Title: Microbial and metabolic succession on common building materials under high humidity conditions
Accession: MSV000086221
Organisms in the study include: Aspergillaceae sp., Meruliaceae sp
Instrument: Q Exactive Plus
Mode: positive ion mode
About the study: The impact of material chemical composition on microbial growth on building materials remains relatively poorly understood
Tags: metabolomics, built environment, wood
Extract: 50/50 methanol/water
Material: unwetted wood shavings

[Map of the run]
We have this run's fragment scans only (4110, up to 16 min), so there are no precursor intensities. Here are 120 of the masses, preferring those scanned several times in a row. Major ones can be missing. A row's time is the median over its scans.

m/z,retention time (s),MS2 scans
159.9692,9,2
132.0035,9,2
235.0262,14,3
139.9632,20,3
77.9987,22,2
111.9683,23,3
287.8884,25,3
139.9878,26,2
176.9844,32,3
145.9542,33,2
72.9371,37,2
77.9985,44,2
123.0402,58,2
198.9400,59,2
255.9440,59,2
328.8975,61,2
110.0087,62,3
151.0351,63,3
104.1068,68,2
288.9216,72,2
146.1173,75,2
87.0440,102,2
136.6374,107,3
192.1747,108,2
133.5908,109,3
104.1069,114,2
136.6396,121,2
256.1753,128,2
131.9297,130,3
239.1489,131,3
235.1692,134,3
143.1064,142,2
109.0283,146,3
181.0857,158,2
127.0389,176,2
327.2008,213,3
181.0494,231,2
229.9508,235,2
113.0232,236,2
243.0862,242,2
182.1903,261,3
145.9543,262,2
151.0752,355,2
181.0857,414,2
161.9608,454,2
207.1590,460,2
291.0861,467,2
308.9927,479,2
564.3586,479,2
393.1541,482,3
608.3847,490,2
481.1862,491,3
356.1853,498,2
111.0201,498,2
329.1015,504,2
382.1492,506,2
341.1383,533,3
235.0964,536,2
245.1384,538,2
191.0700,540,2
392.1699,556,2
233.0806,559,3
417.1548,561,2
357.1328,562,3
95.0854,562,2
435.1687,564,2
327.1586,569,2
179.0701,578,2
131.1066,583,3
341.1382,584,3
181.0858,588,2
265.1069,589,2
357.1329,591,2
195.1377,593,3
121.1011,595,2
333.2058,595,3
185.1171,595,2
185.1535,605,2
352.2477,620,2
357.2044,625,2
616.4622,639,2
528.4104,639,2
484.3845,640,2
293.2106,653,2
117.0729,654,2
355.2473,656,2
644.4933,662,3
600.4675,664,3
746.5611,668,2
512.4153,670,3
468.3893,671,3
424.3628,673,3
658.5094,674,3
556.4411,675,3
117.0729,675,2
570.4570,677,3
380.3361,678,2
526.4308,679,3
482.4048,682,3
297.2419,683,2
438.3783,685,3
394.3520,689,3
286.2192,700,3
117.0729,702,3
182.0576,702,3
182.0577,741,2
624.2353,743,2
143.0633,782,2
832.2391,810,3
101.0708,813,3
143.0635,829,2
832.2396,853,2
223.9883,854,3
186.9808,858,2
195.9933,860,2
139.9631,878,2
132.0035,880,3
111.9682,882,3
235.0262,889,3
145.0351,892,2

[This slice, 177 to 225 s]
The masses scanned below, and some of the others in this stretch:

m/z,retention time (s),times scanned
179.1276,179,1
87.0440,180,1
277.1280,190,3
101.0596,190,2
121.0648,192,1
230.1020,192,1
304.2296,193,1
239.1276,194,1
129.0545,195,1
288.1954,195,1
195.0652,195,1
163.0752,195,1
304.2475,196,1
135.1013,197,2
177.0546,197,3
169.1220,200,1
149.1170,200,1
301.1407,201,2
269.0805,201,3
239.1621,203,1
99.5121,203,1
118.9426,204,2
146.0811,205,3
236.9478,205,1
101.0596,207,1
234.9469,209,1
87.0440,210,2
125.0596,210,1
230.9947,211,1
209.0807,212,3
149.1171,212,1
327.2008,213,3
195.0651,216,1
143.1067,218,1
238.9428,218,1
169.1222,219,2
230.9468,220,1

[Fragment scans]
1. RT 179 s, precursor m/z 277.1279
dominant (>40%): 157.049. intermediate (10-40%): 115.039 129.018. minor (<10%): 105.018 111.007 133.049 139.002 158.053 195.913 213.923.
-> [M+H]+, C12H20O7, CCOC(=O)CC(O)(CC(=O)OCC)C(=O)OCC, Triethyl citrate [level 2].
Assigned peaks:
105.018 C3H5O4+
111.007 C5H3O3+
115.039 C5H7O3+
129.018 C5H5O4+
133.049 C5H9O4+
157.049 C7H9O4+

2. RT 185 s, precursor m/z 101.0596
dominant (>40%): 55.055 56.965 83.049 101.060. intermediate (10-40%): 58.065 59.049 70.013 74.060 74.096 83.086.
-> The ion is C5H9O2+. Possibly formed in the source.
Assigned peaks:
55.055 C4H7+ (CH2O2 lost)
59.049 C3H7O+ (C2H2O lost)
83.049 C5H7O+ (H2O lost)
101.060 C5H9O2+ precursor

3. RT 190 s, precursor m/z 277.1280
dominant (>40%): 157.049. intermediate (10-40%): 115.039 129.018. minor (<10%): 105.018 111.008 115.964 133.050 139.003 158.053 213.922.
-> Putatively Triethyl citrate (C12H20O7, [M+H]+): CCOC(=O)CC(O)(CC(=O)OCC)C(=O)OCC.
Assigned peaks:
105.018 C3H5O4+
111.008 C5H3O3+
115.039 C5H7O3+
129.018 C5H5O4+
133.050 C5H9O4+
157.049 C7H9O4+

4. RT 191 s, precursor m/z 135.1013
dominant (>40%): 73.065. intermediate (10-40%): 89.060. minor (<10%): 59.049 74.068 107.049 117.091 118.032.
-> The ion is C6H15O3+.
Assigned peaks:
73.065 C4H9O+ (C2H6O2 lost)
89.060 C4H9O2+ (C2H6O lost)

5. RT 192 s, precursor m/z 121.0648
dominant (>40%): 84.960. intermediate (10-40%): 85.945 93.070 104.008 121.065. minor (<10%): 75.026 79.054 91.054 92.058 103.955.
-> The ion is C8H9O+. Possibly formed in the source. Some main peaks are unassigned, so the spectrum may be mixed.

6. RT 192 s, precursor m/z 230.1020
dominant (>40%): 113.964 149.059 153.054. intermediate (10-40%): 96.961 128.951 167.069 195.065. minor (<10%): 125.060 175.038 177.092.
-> Tentative composition C10H16NO5+. Another ion of the same compound would help confirm this.
Assigned peaks:
125.060 C7H9O2+
149.059 C9H9O2+
153.054 C8H9O3+ (C2H7NO2 lost)
167.069 C9H11O3+ (CH5NO2 lost)
195.065 C10H11O4+ (H2O + NH3 lost)

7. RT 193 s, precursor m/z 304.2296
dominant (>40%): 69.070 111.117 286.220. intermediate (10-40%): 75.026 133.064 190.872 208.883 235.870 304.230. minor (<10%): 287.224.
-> Precursor loses H2O to 286.220. By mass alone: 111.117 C8H15+, 69.070 C5H9+. Formula candidates: C16H34NO2S+, score 0.35.

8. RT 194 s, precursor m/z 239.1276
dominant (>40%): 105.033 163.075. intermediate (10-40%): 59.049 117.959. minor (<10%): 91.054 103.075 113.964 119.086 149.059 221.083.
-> C13H19O4+; most likely C13H18O4 as [M+H]+. No structure assigned.
Assigned peaks:
59.049 C3H7O+
91.054 C7H7+
103.075 C5H11O2+
105.033 C7H5O+
119.086 C9H11+
149.059 C9H9O2+ (C4H10O2 lost)
163.075 C10H11O2+ (C3H8O2 lost)
Structure candidates for C13H18O4 [M+H]+, most likely first:
2-[2-(2-methoxyethoxy)ethoxy]-1-phenylethanone, COCCOCCOCC(=O)c1ccccc1, p=0.14
1-(2-hydroxypropoxy)propan-2-yl benzoate, CC(O)COCC(C)OC(=O)c1ccccc1, p=0.09
none of these, p=0.77

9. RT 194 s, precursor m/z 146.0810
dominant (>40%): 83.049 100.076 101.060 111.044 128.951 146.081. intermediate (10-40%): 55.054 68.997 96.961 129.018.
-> C6H12NO3+; most likely C6H11NO3 as [M+H]+. No structure assigned.
Assigned peaks:
55.054 C4H7+ (C2H5NO3 lost)
68.997 C3HO2+
83.049 C5H7O+ (CH5NO2 lost)
100.076 C5H10NO+ (CH2O2 lost)
101.060 C5H9O2+ (CH3NO lost)
111.044 C6H7O2+ (H2O + NH3 lost)
146.081 C6H12NO3+ precursor

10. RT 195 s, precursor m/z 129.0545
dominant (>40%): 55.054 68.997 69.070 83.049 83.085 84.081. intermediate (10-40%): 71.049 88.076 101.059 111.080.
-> Precursor loses CO to 101.059, CH2O2 to 83.049, C2H2O3 to 55.054. By mass alone: 69.070 C5H9+, 55.054 C4H7+.

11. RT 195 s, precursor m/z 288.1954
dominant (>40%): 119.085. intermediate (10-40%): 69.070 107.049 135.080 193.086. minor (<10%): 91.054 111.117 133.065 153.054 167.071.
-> C18H26NO2+; most likely C18H22O2 as [M+NH4]+. No structure assigned.
Assigned peaks:
69.070 C5H9+
91.054 C7H7+
107.049 C7H7O+
111.117 C8H15+
119.085 C9H11+
133.065 C9H9O+
135.080 C9H11O+
Structure candidates for C18H22O2 [M+NH4]+, most likely first:
Dicumyl peroxide, CC(C)(OOC(C)(C)c1ccccc1)c1ccccc1, p=0.10
none of these, p=0.90

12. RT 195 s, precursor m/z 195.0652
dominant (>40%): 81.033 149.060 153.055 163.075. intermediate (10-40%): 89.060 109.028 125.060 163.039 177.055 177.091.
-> The ion is C10H11O4+.
Assigned peaks:
81.033 C5H5O+
109.028 C6H5O2+ (C4H6O2 lost)
125.060 C7H9O2+ (C3H2O2 lost)
149.060 C9H9O2+ (CH2O2 lost)
153.055 C8H9O3+ (C2H2O lost)
163.039 C9H7O3+ (CH4O lost)
177.055 C10H9O3+ (H2O lost)

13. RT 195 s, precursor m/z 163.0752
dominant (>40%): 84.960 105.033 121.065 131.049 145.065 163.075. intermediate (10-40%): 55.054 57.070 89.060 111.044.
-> The ion is C10H11O2+. Possibly formed in the source.
Assigned peaks:
55.054 C4H7+
105.033 C7H5O+ (C3H6O lost)
111.044 C6H7O2+ (C4H4 lost)
121.065 C8H9O+ (C2H2O lost)
131.049 C9H7O+ (CH4O lost)
145.065 C10H9O+ (H2O lost)
163.075 C10H11O2+ precursor

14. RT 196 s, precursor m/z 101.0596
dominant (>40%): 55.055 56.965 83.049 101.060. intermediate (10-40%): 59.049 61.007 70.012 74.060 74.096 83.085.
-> C5H9O2+; most likely C5H8O2 as [M+H]+. No structure assigned.
Assigned peaks:
55.055 C4H7+ (CH2O2 lost)
59.049 C3H7O+ (C2H2O lost)
83.049 C5H7O+ (H2O lost)
101.060 C5H9O2+ precursor
Structure candidates for C5H8O2 [M+H]+, most likely first:
Acetylacetone, CC(=O)CC(C)=O, p=0.13
4-Oxopentanal, CC(=O)CCC=O, p=0.11
Glutaraldehyde, O=CCCCC=O, p=0.07
5-valerolactone, O=C1CCCCO1, p=0.06
none of these, p=0.63

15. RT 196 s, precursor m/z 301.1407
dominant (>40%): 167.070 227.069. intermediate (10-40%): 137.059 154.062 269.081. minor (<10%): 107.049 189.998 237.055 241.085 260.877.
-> Tentative composition C16H22NaO4+.
Assigned peaks:
107.049 C7H7O+
137.059 C8H9O2+
154.062 C8H10O3+•
167.070 C9H11O3+
227.069 C12H12NaO3+ (C4H10O lost)
241.085 C13H14NaO3+ (C3H8O lost)

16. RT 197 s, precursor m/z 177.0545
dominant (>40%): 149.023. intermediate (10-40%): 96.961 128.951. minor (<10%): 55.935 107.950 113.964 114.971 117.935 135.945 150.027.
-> Tentative composition C10H9O3+. Possibly formed in the source.
Assigned peaks:
149.023 C8H5O3+ (C2H4 lost)

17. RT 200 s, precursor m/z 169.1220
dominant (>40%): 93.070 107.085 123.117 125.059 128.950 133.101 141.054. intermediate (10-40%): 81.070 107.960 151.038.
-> C10H17O2+; most likely C10H16O2 as [M+H]+. No structure assigned.
Assigned peaks:
81.070 C6H9+ (C4H8O2 lost)
93.070 C7H9+ (C3H8O2 lost)
107.085 C8H11+ (C2H6O2 lost)
123.117 C9H15+ (CH2O2 lost)
125.059 C7H9O2+ (C3H8 lost)
133.101 C10H13+ (2 H2O lost)

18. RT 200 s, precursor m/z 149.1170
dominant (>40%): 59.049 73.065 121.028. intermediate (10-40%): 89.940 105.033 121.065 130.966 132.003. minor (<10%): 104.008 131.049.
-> C7H17O3+; most likely C7H16O3 as [M+H]+. No structure assigned.
Assigned peaks:
59.049 C3H7O+ (C4H10O2 lost)
73.065 C4H9O+ (C3H8O2 lost)

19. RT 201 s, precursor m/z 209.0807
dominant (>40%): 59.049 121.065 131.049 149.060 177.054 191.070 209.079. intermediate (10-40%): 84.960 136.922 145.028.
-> Level 3: C11H12O4 | [M+H]+ | Sinapaldehyde or isomer | COc1cc(C=CC=O)cc(OC)c1O.
Assigned peaks:
121.065 C8H9O+ (C3H4O3 lost)
131.049 C9H7O+ (C2H6O3 lost)
145.028 C9H5O2+
149.060 C9H9O2+ (C2H4O2 lost)
177.054 C10H9O3+ (CH4O lost)
191.070 C11H11O3+ (H2O lost)
209.079 C11H13O4+ precursor

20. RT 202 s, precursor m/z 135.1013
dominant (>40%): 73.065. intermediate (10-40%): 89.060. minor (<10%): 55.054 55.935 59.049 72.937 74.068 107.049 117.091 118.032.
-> The ion is C6H15O3+.
Assigned peaks:
73.065 C4H9O+ (C2H6O2 lost)
89.060 C4H9O2+ (C2H6O lost)

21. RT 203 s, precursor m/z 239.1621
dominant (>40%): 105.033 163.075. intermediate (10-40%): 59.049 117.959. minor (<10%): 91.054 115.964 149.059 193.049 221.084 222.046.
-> Tentative composition C12H24NaO3+. This spectrum alone may not be enough to confirm it.

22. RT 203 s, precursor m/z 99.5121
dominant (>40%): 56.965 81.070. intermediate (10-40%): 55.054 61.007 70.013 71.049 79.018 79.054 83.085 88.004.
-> Unknown.

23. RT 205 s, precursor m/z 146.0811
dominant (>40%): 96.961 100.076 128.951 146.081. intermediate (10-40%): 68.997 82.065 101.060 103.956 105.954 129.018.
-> C6H12NO3+; most likely C6H11NO3 as [M+H]+. No structure assigned.
Assigned peaks:
68.997 C3HO2+
82.065 C5H8N+ (CH2O2 + H2O lost)
100.076 C5H10NO+ (CH2O2 lost)
101.060 C5H9O2+ (CH3NO lost)
146.081 C6H12NO3+ precursor

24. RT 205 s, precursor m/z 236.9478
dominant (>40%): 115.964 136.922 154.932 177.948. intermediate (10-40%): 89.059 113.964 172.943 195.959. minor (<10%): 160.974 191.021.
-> Reads as inorganic or metal-containing ion.

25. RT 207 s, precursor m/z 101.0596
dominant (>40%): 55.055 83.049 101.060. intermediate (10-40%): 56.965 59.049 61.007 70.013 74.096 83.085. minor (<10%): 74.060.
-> The ion is C5H9O2+. Possibly formed in the source.
Assigned peaks:
55.055 C4H7+ (CH2O2 lost)
59.049 C3H7O+ (C2H2O lost)
83.049 C5H7O+ (H2O lost)
101.060 C5H9O2+ precursor

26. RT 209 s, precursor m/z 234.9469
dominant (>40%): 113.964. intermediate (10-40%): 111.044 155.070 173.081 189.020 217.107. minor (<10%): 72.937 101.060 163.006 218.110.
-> Likely iron adduct ion: FeC4H7N2O4S+.

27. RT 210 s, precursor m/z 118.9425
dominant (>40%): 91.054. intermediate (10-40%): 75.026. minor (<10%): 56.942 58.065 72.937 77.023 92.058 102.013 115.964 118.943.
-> Not annotated.

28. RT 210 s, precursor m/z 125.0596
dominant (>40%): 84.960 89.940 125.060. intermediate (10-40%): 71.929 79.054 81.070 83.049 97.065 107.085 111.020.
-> The ion is C7H9O2+. Possibly formed in the source.

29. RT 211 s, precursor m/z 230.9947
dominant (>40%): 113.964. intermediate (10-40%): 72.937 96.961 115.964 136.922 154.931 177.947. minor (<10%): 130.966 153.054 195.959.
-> Reads as inorganic or metal-containing ion.

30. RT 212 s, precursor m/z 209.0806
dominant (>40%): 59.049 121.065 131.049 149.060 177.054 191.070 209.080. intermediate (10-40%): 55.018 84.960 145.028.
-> The ion is C11H13O4+.
Assigned peaks:
55.018 C3H3O+
59.049 C3H7O+
121.065 C8H9O+ (C3H4O3 lost)
131.049 C9H7O+ (C2H6O3 lost)
145.028 C9H5O2+
149.060 C9H9O2+ (C2H4O2 lost)
177.054 C10H9O3+ (CH4O lost)
191.070 C11H11O3+ (H2O lost)
209.080 C11H13O4+ precursor
Structure candidates for C11H12O4 [M+H]+, most likely first:
Sinapaldehyde, COc1cc(C=CC=O)cc(OC)c1O, p=0.19
Methyl ferulate, COC(=O)C=Cc1ccc(O)c(OC)c1, p=0.06
none of these, p=0.75

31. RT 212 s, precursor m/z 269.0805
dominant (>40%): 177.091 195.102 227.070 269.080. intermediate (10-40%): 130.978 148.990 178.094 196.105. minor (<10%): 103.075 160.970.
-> Precursor loses C2H2O to 227.070.

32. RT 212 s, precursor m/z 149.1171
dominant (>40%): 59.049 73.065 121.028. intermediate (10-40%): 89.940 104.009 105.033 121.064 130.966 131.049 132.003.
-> C7H17O3+; most likely C7H16O3 as [M+H]+. No structure assigned.
Assigned peaks:
59.049 C3H7O+ (C4H10O2 lost)
73.065 C4H9O+ (C3H8O2 lost)

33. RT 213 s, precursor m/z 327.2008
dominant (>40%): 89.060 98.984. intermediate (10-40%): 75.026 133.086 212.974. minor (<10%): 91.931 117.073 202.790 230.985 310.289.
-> [M+H]+ of C14H30O8: heptaethylene glycol, OCCOCCOCCOCCOCCOCCOCCO. Likely class: Organooxygen compounds.
Assigned peaks:
89.060 C4H9O2+ from *CCOCCO
133.086 C6H13O3+ from *CCOCCOCCO
Structure candidates for C14H30O8 [M+H]+, most likely first:
heptaethylene glycol, OCCOCCOCCOCCOCCOCCOCCO, p=0.92
none of these, p=0.08

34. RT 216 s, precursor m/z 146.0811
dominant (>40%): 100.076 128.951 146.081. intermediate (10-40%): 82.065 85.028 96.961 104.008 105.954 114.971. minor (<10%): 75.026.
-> C6H12NO3+; most likely C6H11NO3 as [M+H]+. No structure assigned. Likely class: Carboxylic acids and derivatives.
Assigned peaks:
82.065 C5H8N+ (CH2O2 + H2O lost)
85.028 C4H5O2+ (C2H7NO lost)
100.076 C5H10NO+ (CH2O2 lost)
146.081 C6H12NO3+ precursor

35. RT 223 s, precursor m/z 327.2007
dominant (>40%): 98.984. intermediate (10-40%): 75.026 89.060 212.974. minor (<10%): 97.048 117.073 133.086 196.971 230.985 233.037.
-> The ion is C14H31O8+. Some main peaks are unassigned, so the spectrum may be mixed.

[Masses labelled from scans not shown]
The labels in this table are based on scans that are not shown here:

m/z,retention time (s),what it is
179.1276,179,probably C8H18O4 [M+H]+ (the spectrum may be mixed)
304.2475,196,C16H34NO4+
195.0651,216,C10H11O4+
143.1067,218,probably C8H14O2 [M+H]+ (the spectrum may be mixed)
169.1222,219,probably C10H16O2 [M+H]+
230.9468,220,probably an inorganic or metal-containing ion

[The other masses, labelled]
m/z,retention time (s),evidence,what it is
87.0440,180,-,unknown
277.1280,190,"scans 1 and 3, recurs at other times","putatively Triethyl citrate, C12H20O7 [M+H]+, usually a lab contaminant (perhaps background, or a peak's tail)"
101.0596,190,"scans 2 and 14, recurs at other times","probably C5H8O2 [M+H]+ (perhaps background, or a peak's tail)"
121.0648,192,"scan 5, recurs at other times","probably C8H9O+ (the spectrum may be mixed) (perhaps background, or a peak's tail)"
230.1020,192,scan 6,tentatively C10H16NO5+
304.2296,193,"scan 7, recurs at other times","unknown (perhaps background, or a peak's tail)"
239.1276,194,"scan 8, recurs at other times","probably C13H18O4 [M+H]+ (perhaps background, or a peak's tail)"
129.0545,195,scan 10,unknown
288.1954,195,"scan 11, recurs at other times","probably C18H22O2 [M+NH4]+ (perhaps background, or a peak's tail)"
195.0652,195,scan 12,C10H11O4+
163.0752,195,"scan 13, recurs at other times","C10H11O2+ (perhaps background, or a peak's tail)"
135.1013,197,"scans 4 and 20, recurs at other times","C6H15O3+ (perhaps background, or a peak's tail)"
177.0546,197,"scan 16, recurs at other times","tentatively C10H9O3+ (perhaps background, or a peak's tail)"
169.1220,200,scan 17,probably C10H16O2 [M+H]+
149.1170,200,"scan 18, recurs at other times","probably C7H16O3 [M+H]+ (perhaps background, or a peak's tail)"
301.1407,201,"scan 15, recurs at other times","tentatively C16H22NaO4+ (perhaps background, or a peak's tail)"
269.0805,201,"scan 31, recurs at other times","unknown (perhaps background, or a peak's tail)"
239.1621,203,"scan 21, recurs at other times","tentatively C12H24NaO3+ (perhaps background, or a peak's tail)"
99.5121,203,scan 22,unknown
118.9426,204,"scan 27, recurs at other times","unknown (perhaps background, or a peak's tail)"
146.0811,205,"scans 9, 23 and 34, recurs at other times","probably C6H11NO3 [M+H]+ (perhaps background, or a peak's tail)"
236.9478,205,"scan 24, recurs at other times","probably an inorganic or metal-containing ion (perhaps background, or a peak's tail)"
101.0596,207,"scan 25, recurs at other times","C5H9O2+ (perhaps background, or a peak's tail)"
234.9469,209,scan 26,probably an iron adduct ion
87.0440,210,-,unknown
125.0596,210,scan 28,probably C7H9O2+
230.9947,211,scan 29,probably an inorganic or metal-containing ion
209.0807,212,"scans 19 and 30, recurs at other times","tentatively Sinapaldehyde or an isomer, C11H12O4 [M+H]+ (perhaps background, or a peak's tail)"
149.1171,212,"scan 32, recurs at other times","probably C7H16O3 [M+H]+ (perhaps background, or a peak's tail)"
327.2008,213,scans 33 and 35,"heptaethylene glycol, C14H30O8 [M+H]+, usually a lab contaminant"
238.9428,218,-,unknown